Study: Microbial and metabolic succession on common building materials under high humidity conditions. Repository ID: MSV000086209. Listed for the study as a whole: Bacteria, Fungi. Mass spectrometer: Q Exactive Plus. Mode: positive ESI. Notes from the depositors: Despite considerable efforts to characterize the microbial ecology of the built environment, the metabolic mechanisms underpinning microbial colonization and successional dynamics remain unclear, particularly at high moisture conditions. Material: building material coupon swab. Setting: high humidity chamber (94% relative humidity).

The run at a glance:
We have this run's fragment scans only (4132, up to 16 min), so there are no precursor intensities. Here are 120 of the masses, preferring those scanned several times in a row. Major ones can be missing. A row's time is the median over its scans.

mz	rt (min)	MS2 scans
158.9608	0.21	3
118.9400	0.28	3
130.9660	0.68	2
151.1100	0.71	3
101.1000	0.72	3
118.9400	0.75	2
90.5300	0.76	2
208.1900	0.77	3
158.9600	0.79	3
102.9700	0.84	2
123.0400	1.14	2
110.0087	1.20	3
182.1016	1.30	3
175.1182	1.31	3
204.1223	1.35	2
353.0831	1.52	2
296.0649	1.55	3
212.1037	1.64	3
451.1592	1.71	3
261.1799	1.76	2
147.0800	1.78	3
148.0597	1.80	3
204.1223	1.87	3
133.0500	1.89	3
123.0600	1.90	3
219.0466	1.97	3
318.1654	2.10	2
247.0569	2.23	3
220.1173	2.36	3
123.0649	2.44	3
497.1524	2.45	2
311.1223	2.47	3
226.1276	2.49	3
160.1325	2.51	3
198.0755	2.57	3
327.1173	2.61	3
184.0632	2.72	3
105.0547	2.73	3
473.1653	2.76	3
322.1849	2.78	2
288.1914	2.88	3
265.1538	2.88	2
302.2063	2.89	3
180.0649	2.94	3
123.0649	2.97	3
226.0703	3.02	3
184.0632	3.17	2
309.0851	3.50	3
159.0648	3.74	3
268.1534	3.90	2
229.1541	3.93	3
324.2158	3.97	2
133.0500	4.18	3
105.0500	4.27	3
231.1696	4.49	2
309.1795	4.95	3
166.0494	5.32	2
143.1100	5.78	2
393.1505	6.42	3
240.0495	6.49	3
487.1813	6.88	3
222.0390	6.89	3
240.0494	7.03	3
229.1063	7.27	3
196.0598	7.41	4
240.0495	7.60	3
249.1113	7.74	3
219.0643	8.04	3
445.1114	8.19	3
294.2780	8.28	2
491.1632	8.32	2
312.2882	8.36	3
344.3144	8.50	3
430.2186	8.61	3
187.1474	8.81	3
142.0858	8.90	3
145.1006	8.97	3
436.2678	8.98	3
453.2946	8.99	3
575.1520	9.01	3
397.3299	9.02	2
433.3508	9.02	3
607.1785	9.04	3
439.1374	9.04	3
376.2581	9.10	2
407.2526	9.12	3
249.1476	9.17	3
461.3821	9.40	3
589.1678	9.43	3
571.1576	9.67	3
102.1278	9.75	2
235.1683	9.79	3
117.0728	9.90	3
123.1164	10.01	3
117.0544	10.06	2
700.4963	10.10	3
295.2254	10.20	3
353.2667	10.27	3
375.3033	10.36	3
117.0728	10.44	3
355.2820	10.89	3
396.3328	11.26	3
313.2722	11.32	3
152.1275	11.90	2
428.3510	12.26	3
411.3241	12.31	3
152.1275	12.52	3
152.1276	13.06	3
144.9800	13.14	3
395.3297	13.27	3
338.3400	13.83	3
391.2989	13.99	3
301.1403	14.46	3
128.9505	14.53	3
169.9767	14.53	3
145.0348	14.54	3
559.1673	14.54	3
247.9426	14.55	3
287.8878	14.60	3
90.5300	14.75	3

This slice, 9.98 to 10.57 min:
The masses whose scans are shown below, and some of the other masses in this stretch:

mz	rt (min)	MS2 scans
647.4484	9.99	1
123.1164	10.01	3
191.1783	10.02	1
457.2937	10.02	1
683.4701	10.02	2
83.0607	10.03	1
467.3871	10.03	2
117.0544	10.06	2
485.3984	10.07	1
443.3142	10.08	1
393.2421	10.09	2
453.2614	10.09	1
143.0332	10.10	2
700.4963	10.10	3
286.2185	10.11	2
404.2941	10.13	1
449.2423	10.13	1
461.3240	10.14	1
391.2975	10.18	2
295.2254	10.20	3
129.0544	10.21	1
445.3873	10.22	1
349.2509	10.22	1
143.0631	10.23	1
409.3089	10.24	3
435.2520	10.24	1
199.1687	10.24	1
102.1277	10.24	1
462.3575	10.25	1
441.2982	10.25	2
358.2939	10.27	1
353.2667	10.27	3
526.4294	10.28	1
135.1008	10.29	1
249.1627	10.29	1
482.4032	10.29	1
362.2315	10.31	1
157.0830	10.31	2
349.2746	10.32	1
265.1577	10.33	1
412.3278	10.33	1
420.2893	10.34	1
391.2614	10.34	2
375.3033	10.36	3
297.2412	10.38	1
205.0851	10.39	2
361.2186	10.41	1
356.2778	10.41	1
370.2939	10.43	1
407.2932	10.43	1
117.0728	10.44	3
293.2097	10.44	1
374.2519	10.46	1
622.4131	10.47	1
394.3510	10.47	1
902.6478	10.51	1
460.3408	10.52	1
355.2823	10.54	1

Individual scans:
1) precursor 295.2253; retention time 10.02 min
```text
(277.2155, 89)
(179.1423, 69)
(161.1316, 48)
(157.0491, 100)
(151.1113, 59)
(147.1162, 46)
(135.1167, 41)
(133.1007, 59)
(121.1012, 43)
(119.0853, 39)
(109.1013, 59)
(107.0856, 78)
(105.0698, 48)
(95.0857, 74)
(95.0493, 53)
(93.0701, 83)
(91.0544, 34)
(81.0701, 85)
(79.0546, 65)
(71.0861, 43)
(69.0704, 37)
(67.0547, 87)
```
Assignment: C18H31O3+; most likely C18H30O3 as [M+H]+. No structure assigned. Likely class: Fatty Acyls.
Fragment ions: 277.2155 C18H29O2+ (loss of H2O) | 179.1423 C12H19O+ | 161.1316 C12H17+ | 151.1113 C10H15O+ | 147.1162 C11H15+ | 135.1167 C10H15+ | 133.1007 C10H13+ | 121.1012 C9H13+ | 119.0853 C9H11+ | 109.1013 C8H13+ | 107.0856 C8H11+ | 105.0698 C8H9+ | 95.0857 C7H11+ | 95.0493 C6H7O+ | 93.0701 C7H9+ | 91.0544 C7H7+ | 81.0701 C6H9+ | 79.0546 C6H7+ | 71.0861 C5H11+ | 69.0704 C5H9+ | 67.0547 C5H7+

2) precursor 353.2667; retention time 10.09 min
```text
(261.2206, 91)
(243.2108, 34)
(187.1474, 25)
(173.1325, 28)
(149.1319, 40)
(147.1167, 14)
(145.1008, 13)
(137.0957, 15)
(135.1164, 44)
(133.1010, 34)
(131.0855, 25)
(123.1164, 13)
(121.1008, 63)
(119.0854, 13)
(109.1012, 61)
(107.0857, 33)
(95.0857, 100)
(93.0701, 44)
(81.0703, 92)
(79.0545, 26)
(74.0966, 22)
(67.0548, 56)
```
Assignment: Lipid MG 18:3 (C21H36O4, [M+H]+); chains and positions are not fixed.
Fragment ions: 261.2206 C18H29O+ (loss of C3H8O3) | 243.2108 C18H27+ | 187.1474 C14H19+ | 173.1325 C13H17+ | 149.1319 C11H17+ | 147.1167 C11H15+ | 145.1008 C11H13+ | 137.0957 C9H13O+ | 135.1164 C10H15+ | 133.1010 C10H13+ | 131.0855 C10H11+ | 123.1164 C9H15+ | 121.1008 C9H13+ | 119.0854 C9H11+ | 109.1012 C8H13+ | 107.0857 C8H11+ | 95.0857 C7H11+ | 93.0701 C7H9+ | 81.0703 C6H9+ | 79.0545 C6H7+ | 67.0548 C5H7+

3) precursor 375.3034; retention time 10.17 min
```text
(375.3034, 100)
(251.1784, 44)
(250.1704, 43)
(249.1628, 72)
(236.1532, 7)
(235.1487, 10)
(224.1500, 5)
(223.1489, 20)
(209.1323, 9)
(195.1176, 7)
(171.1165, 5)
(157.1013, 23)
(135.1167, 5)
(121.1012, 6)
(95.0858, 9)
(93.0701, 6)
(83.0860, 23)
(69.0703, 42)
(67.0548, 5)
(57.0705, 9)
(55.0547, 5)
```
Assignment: Composition C28H39+; not identified further.
Fragment ions: 375.3034 C28H39+ precursor | 251.1784 C19H23+ | 250.1704 C19H22+• | 249.1628 C19H21+ | 235.1487 C18H19+ | 223.1489 C17H19+ | 209.1323 C16H17+ | 195.1176 C15H15+ | 171.1165 C13H15+ | 157.1013 C12H13+ | 135.1167 C10H15+ | 121.1012 C9H13+ | 95.0858 C7H11+ | 93.0701 C7H9+ | 83.0860 C6H11+ | 69.0703 C5H9+ | 67.0548 C5H7+ | 57.0705 C4H9+ | 55.0547 C4H7+

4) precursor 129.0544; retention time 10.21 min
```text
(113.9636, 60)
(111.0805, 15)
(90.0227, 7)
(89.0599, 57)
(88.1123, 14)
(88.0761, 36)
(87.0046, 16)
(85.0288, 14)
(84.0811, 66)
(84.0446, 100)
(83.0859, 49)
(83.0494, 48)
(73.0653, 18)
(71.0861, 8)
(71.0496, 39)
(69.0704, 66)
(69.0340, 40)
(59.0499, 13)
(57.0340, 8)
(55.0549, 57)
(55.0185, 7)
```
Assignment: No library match. No confident formula. Neutral losses: CH2O2 to 83.0494, C2H4O2 to 69.0340, C2H2O3 to 55.0549. By mass alone: 89.0599 C4H9O2+, 85.0288 C4H5O2+, 84.0446 C4H6NO+, 83.0494 C5H7O+, 73.0653 C4H9O+, 71.0496 C4H7O+, 69.0704 C5H9+, 69.0340 C4H5O+, 57.0340 C3H5O+, 55.0549 C4H7+, 55.0185 C3H3O+.

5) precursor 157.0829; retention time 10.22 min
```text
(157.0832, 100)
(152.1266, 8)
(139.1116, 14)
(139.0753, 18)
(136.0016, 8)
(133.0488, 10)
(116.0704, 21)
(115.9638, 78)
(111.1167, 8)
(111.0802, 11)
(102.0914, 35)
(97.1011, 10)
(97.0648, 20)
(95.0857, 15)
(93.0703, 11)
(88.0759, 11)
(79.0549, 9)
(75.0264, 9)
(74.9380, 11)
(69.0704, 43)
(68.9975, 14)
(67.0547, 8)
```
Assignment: Best ion formula, uncertain: C6H14NaO3+. This ion alone may not settle the call. Some main peaks are unassigned, so the spectrum may be mixed.

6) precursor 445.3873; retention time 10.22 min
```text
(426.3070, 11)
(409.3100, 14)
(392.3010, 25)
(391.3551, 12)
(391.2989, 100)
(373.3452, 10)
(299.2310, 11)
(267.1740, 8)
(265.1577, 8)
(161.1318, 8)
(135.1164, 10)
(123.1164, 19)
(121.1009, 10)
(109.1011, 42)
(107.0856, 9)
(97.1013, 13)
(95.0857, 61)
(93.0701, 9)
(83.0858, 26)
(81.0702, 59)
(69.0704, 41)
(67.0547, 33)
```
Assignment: C26H53O5+; most likely C26H52O5 as [M+H]+. No structure assigned.
Fragment ions: 391.3551 C26H47O2+ (loss of 3 H2O) | 373.3452 C26H45O+ | 161.1318 C12H17+ | 135.1164 C10H15+ | 123.1164 C9H15+ | 121.1009 C9H13+ | 109.1011 C8H13+ | 107.0856 C8H11+ | 97.1013 C7H13+ | 95.0857 C7H11+ | 93.0701 C7H9+ | 83.0858 C6H11+ | 81.0702 C6H9+ | 69.0704 C5H9+ | 67.0547 C5H7+

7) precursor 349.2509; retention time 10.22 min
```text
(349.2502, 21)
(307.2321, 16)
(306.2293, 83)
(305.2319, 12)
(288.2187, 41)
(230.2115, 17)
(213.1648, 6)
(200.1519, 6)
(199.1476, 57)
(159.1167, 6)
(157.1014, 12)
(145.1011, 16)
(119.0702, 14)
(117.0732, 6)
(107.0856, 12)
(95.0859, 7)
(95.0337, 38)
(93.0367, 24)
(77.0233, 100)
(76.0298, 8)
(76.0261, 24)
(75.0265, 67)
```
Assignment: Best ion formula, uncertain: C25H33O+. This scan alone may not settle the call. Some main peaks are unassigned, so the spectrum may be mixed.

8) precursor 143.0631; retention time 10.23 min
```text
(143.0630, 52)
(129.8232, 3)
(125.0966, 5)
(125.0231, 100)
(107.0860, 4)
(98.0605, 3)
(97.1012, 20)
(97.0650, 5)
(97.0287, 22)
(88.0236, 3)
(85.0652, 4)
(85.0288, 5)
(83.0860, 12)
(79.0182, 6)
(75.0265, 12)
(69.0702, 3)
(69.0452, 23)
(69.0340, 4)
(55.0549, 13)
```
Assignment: Best ion formula, uncertain: C6H11N2S+. The call may need more than this one scan.

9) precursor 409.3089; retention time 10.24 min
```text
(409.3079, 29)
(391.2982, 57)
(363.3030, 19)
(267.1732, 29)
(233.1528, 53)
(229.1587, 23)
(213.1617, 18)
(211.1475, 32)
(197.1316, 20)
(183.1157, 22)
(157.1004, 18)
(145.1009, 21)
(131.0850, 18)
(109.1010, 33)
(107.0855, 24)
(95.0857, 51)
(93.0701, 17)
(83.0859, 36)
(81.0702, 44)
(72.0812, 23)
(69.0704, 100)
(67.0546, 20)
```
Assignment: Best ion formula, uncertain: C28H41O2+.
Fragment ions: 409.3079 C28H41O2+ precursor | 391.2982 C28H39O+ (loss of H2O) | 363.3030 C27H39+ (loss of CH2O2) | 267.1732 C19H23O+ | 233.1528 C15H21O2+ | 229.1587 C16H21O+ | 211.1475 C16H19+ | 197.1316 C15H17+ | 183.1157 C14H15+ | 157.1004 C12H13+ | 145.1009 C11H13+ | 131.0850 C10H11+ | 109.1010 C8H13+ | 107.0855 C8H11+ | 95.0857 C7H11+ | 93.0701 C7H9+ | 83.0859 C6H11+ | 81.0702 C6H9+ | 69.0704 C5H9+ | 67.0546 C5H7+

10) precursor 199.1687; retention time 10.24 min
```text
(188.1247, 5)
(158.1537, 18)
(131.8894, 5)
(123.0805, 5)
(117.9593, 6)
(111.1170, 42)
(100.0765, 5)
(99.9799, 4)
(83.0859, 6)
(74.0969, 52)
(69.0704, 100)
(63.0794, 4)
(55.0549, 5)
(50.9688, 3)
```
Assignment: C12H23O2+; most likely C12H22O2 as [M+H]+. No structure assigned.
Fragment ions: 111.1170 C8H15+ (loss of C4H8O2) | 83.0859 C6H11+ | 69.0704 C5H9+ | 55.0549 C4H7+

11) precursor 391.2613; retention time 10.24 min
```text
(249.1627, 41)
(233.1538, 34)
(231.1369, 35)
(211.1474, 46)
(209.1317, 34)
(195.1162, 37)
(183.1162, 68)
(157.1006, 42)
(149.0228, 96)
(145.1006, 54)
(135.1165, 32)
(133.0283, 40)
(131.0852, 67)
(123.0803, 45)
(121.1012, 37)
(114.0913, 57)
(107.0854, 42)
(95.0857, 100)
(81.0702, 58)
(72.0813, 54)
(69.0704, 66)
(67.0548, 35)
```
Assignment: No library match. Tentative formulas, best first: C19H39N2O4S+, score 0.25. By mass alone: 157.1006 C12H13+, 145.1006 C11H13+, 135.1165 C10H15+, 131.0852 C10H11+, 123.0803 C8H11O+, 121.1012 C9H13+, 114.0913 C6H12NO+, 107.0854 C8H11+, 95.0857 C7H11+, 81.0702 C6H9+, 72.0813 C4H10N+, 69.0704 C5H9+, 67.0548 C5H7+.

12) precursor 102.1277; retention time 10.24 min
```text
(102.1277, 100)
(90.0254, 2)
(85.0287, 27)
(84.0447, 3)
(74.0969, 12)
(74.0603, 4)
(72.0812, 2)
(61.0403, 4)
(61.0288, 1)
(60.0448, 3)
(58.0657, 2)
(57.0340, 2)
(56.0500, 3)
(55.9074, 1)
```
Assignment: Composition C6H16N+; not identified further.

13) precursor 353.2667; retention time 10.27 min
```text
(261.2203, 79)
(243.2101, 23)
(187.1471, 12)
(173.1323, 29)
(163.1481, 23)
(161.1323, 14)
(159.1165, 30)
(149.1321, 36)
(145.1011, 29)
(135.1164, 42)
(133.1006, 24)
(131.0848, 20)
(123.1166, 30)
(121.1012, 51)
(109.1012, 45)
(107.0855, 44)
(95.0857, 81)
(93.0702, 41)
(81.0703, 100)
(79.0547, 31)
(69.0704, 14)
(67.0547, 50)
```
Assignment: Lipid MG 18:3 (C21H36O4, [M+H]+); chains and positions are not fixed.
Fragment ions: 261.2203 C18H29O+ (loss of C3H8O3) | 243.2101 C18H27+ | 187.1471 C14H19+ | 173.1323 C13H17+ | 163.1481 C12H19+ | 161.1323 C12H17+ | 159.1165 C12H15+ | 149.1321 C11H17+ | 145.1011 C11H13+ | 135.1164 C10H15+ | 133.1006 C10H13+ | 131.0848 C10H11+ | 123.1166 C9H15+ | 121.1012 C9H13+ | 109.1012 C8H13+ | 107.0855 C8H11+ | 95.0857 C7H11+ | 93.0702 C7H9+ | 81.0703 C6H9+ | 79.0547 C6H7+ | 69.0704 C5H9+ | 67.0547 C5H7+

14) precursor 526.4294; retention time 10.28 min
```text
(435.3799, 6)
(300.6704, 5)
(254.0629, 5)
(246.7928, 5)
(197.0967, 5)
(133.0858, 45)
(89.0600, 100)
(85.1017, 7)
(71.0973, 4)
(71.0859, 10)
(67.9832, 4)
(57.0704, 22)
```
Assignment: [M+NH4]+ of C27H56O8; a weak lead is CCCCCCCCCCCCCOCCOCCOCCOCCOCCOCCOCCO or something close to it.
Fragment ions: 85.1017 C6H13+ | 71.0859 C5H11+ | 57.0704 C4H9+

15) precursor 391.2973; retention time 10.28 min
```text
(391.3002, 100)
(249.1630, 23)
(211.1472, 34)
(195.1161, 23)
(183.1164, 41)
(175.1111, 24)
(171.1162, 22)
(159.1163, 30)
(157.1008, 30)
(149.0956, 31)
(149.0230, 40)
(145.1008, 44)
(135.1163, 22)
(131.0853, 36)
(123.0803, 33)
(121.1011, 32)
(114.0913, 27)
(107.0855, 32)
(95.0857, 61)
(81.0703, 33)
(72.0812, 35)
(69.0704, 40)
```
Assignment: Best ion formula, uncertain: C28H39O+. This ion alone may not settle the call.
Fragment ions: 391.3002 C28H39O+ precursor | 249.1630 C19H21+ | 211.1472 C16H19+ | 195.1161 C15H15+ | 183.1164 C14H15+ | 175.1111 C12H15O+ | 171.1162 C13H15+ | 159.1163 C12H15+ | 157.1008 C12H13+ | 149.0956 C10H13O+ | 145.1008 C11H13+ | 135.1163 C10H15+ | 131.0853 C10H11+ | 123.0803 C8H11O+ | 121.1011 C9H13+ | 107.0855 C8H11+ | 95.0857 C7H11+ | 81.0703 C6H9+ | 69.0704 C5H9+

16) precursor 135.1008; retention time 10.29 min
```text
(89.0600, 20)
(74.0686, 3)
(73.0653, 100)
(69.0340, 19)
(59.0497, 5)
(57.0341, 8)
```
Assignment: [M+H]+ of C6H14O3, probably 2-(2-Ethoxyethoxy)ethanol, CCOCCOCCO. Likely class: Organooxygen compounds.
Structure candidates for C6H14O3 [M+H]+, most likely first: 2-(2-Ethoxyethoxy)ethanol, CCOCCOCCO, p=77% | something else, p=23%
Fragment ions: 89.0600 C4H9O2+ (loss of C2H6O) | 73.0653 C4H9O+ (*CCOCC) | 69.0340 C4H5O+ | 59.0497 C3H7O+ (loss of C3H8O2) | 57.0341 C3H5O+

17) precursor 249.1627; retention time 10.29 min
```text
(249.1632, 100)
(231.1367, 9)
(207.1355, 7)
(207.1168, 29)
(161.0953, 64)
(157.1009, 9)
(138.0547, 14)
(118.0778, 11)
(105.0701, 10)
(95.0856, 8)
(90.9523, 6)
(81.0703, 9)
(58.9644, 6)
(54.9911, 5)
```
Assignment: Best ion formula, uncertain: C19H21+. This ion alone may not settle the call.

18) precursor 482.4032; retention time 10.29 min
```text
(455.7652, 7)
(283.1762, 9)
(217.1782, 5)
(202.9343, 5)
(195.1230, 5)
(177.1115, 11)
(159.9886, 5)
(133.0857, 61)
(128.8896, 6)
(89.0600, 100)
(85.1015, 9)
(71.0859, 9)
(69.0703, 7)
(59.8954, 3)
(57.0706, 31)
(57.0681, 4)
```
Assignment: C25H56NO7+; most likely C25H52O7 as [M+NH4]+. No structure assigned.
Fragment ions: 283.1762 C12H27O7+ | 195.1230 C8H19O5+ | 85.1015 C6H13+ | 71.0859 C5H11+ | 69.0703 C5H9+ | 57.0706 C4H9+

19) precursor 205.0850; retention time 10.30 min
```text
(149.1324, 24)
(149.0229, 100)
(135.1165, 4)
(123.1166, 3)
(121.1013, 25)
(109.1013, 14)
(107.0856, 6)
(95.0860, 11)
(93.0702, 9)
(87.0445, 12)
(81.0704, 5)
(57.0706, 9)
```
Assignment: Composition C12H13O3+; not identified further. Likely class: Benzene and substituted derivatives.
Fragment ions: 149.0229 C8H5O3+ (loss of C4H8) | 121.1013 C9H13+ (loss of C3O3) | 107.0856 C8H11+ (loss of C4H2O3) | 93.0702 C7H9+ | 87.0445 C4H7O2+ | 81.0704 C6H9+ | 57.0706 C4H9+

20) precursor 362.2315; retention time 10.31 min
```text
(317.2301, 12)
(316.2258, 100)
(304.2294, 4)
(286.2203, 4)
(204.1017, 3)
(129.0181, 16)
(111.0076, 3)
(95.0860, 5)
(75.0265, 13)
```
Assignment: Composition C21H32NO4+; not identified further.
Fragment ions: 316.2258 C20H30NO2+ (loss of CH2O2) | 129.0181 C5H5O4+ | 95.0860 C7H11+

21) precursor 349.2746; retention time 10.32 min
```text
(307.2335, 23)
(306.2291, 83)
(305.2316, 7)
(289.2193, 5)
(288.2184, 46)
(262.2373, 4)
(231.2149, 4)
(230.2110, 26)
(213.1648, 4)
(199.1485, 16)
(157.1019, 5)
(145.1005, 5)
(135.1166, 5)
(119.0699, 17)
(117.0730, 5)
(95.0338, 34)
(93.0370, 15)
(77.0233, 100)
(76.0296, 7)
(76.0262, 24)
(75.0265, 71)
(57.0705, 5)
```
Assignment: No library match. No confident formula. By mass alone: 145.1005 C11H13+, 119.0699 C5H11O3+, 77.0233 C2H5O3+.

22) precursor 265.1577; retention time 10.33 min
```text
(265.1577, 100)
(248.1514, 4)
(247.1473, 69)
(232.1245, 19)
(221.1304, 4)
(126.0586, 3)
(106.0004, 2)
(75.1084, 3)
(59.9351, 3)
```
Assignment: Best ion formula, uncertain: C19H21O+.
Fragment ions: 265.1577 C19H21O+ precursor | 247.1473 C19H19+ (loss of H2O) | 232.1245 C18H16+•

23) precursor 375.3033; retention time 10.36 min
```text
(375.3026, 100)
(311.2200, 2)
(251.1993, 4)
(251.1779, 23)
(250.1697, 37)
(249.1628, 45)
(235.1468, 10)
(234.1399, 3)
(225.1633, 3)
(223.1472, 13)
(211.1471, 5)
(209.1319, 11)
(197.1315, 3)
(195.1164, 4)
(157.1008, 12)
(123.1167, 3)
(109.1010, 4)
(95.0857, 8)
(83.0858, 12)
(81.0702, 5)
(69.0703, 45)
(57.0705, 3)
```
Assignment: Composition C28H39+; not identified further.
Fragment ions: 375.3026 C28H39+ precursor | 249.1628 C19H21+ | 225.1633 C17H21+ | 223.1472 C17H19+ | 211.1471 C16H19+ | 209.1319 C16H17+ | 197.1315 C15H17+ | 195.1164 C15H15+ | 157.1008 C12H13+ | 123.1167 C9H15+ | 109.1010 C8H13+ | 95.0857 C7H11+ | 83.0858 C6H11+ | 81.0702 C6H9+ | 69.0703 C5H9+ | 57.0705 C4H9+

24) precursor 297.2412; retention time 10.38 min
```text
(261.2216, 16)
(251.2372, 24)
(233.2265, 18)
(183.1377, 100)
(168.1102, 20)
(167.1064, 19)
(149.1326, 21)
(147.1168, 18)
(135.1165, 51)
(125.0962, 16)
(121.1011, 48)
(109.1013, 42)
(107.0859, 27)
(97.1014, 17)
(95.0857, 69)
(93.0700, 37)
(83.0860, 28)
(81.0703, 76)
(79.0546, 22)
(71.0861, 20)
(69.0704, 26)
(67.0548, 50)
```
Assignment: Composition C18H33O3+; not identified further.
Fragment ions: 261.2216 C18H29O+ (loss of 2 H2O) | 251.2372 C17H31O+ (loss of CH2O2) | 233.2265 C17H29+ (loss of CH2O2 + H2O) | 183.1377 C11H19O2+ | 167.1064 C10H15O2+ | 149.1326 C11H17+ | 147.1168 C11H15+ | 135.1165 C10H15+ | 125.0962 C8H13O+ | 121.1011 C9H13+ | 109.1013 C8H13+ | 107.0859 C8H11+ | 97.1014 C7H13+ | 95.0857 C7H11+ | 93.0700 C7H9+ | 83.0860 C6H11+ | 81.0703 C6H9+ | 79.0546 C6H7+ | 71.0861 C5H11+ | 69.0704 C5H9+ | 67.0548 C5H7+

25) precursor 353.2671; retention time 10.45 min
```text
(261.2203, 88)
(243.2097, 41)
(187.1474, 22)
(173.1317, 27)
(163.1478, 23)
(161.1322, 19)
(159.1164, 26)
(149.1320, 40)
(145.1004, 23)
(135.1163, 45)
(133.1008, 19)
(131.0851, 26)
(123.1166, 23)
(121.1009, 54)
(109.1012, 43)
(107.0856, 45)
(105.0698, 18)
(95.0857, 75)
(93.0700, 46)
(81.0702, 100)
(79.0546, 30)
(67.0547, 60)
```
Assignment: Composition C21H37O4+; not identified further. Likely class: Fatty Acyls.
Fragment ions: 261.2203 C18H29O+ (loss of C3H8O3) | 243.2097 C18H27+ | 187.1474 C14H19+ | 173.1317 C13H17+ | 163.1478 C12H19+ | 161.1322 C12H17+ | 159.1164 C12H15+ | 149.1320 C11H17+ | 145.1004 C11H13+ | 135.1163 C10H15+ | 133.1008 C10H13+ | 131.0851 C10H11+ | 123.1166 C9H15+ | 121.1009 C9H13+ | 109.1012 C8H13+ | 107.0856 C8H11+ | 105.0698 C8H9+ | 95.0857 C7H11+ | 93.0700 C7H9+ | 81.0702 C6H9+ | 79.0546 C6H7+ | 67.0547 C5H7+

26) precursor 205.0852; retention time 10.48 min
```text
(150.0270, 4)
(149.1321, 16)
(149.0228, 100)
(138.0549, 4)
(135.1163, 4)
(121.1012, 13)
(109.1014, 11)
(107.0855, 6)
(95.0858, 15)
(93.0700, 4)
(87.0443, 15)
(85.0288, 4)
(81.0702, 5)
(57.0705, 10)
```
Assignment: Composition C12H13O3+; not identified further. Likely class: Benzene and substituted derivatives.
Fragment ions: 149.0228 C8H5O3+ (loss of C4H8) | 121.1012 C9H13+ (loss of C3O3) | 107.0855 C8H11+ (loss of C4H2O3) | 93.0700 C7H9+ | 87.0443 C4H7O2+ | 85.0288 C4H5O2+ | 81.0702 C6H9+ | 57.0705 C4H9+

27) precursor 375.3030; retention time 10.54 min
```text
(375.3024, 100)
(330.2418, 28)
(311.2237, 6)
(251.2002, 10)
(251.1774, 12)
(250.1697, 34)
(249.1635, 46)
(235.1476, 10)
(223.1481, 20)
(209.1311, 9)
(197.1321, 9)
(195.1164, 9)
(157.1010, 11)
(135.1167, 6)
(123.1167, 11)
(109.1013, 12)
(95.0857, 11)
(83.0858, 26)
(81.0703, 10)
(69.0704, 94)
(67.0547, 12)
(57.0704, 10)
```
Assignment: Composition C28H39+; not identified further.
Fragment ions: 375.3024 C28H39+ precursor | 249.1635 C19H21+ | 235.1476 C18H19+ | 223.1481 C17H19+ | 197.1321 C15H17+ | 195.1164 C15H15+ | 157.1010 C12H13+ | 135.1167 C10H15+ | 123.1167 C9H15+ | 109.1013 C8H13+ | 95.0857 C7H11+ | 83.0858 C6H11+ | 81.0703 C6H9+ | 69.0704 C5H9+ | 67.0547 C5H7+ | 57.0704 C4H9+

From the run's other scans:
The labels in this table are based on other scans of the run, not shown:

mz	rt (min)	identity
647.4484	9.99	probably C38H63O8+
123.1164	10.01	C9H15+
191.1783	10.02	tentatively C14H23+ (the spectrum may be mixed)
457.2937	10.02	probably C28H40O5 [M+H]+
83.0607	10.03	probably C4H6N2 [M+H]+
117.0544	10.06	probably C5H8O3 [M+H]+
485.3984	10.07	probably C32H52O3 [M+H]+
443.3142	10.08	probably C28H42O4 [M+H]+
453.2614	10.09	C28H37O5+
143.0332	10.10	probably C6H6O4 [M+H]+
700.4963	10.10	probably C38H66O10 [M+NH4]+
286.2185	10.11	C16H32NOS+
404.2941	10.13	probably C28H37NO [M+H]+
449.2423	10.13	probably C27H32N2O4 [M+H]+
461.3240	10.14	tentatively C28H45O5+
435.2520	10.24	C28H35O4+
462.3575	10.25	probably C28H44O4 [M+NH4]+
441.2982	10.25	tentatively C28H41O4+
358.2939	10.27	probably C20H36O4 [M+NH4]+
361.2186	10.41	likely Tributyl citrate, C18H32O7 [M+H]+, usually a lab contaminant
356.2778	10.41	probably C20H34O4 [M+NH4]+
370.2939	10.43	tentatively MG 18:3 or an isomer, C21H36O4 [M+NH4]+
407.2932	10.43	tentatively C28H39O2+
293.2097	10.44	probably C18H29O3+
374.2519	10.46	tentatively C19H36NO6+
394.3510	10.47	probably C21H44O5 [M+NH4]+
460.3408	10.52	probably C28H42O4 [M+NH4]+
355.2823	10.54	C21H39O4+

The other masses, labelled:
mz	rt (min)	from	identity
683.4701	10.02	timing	probably [M+H]+ of the molecule that gives 700.4963 (C38H66O10)
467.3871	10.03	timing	probably [M+H-H2O]+ of the molecule that gives 485.3984 (C32H52O3)
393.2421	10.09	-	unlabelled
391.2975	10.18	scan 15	tentatively C28H39O+
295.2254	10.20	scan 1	probably C18H30O3 [M+H]+
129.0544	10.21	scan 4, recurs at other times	unlabelled (perhaps background, or a peak's tail)
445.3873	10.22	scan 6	probably C26H52O5 [M+H]+
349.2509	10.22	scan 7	tentatively C25H33O+ (the spectrum may be mixed)
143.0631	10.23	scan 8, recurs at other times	tentatively C6H11N2S+ (perhaps background, or a peak's tail)
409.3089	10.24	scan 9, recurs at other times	tentatively C28H41O2+ (perhaps background, or a peak's tail)
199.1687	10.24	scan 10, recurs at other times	probably C12H22O2 [M+H]+ (perhaps background, or a peak's tail)
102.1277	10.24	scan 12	probably C6H16N+
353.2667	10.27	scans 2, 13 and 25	MG 18:3, C21H36O4 [M+H]+
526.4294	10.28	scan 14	tentatively CCCCCCCCCCCCCOCCOCCOCCOCCOCCOCCOCCO or an isomer, C27H56O8 [M+NH4]+, usually a lab contaminant
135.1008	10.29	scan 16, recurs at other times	likely 2-(2-Ethoxyethoxy)ethanol, C6H14O3 [M+H]+, usually a lab contaminant (perhaps background, or a peak's tail)
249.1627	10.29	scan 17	tentatively C19H21+
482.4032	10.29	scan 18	probably C25H52O7 [M+NH4]+
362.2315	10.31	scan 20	C21H32NO4+
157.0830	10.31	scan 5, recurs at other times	tentatively C6H14NaO3+ (the spectrum may be mixed) (perhaps background, or a peak's tail)
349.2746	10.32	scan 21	unlabelled
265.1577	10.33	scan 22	tentatively C19H21O+
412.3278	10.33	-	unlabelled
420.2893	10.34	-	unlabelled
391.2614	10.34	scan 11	unlabelled
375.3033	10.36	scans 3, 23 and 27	C28H39+
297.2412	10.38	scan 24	C18H33O3+
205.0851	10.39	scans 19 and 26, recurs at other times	C12H13O3+ (perhaps background, or a peak's tail)
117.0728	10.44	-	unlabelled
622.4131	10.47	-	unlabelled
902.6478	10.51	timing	probably [2M+NH4]+ of the molecule that gives 460.3408 (C28H42O4)

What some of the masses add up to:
- At 10.07 min, 2 masses probably come from one molecule, C32H52O3: 485.3984 [M+H]+ and 467.3871 [M+H-H2O]+.
- At 10.10 min, 2 masses probably come from one molecule, C38H66O10: 700.4963 [M+NH4]+ and 683.4701 [M+H]+.
- At 10.52 min, 2 masses probably come from one molecule, C28H42O4: 460.3408 [M+NH4]+ and 902.6478 [2M+NH4]+.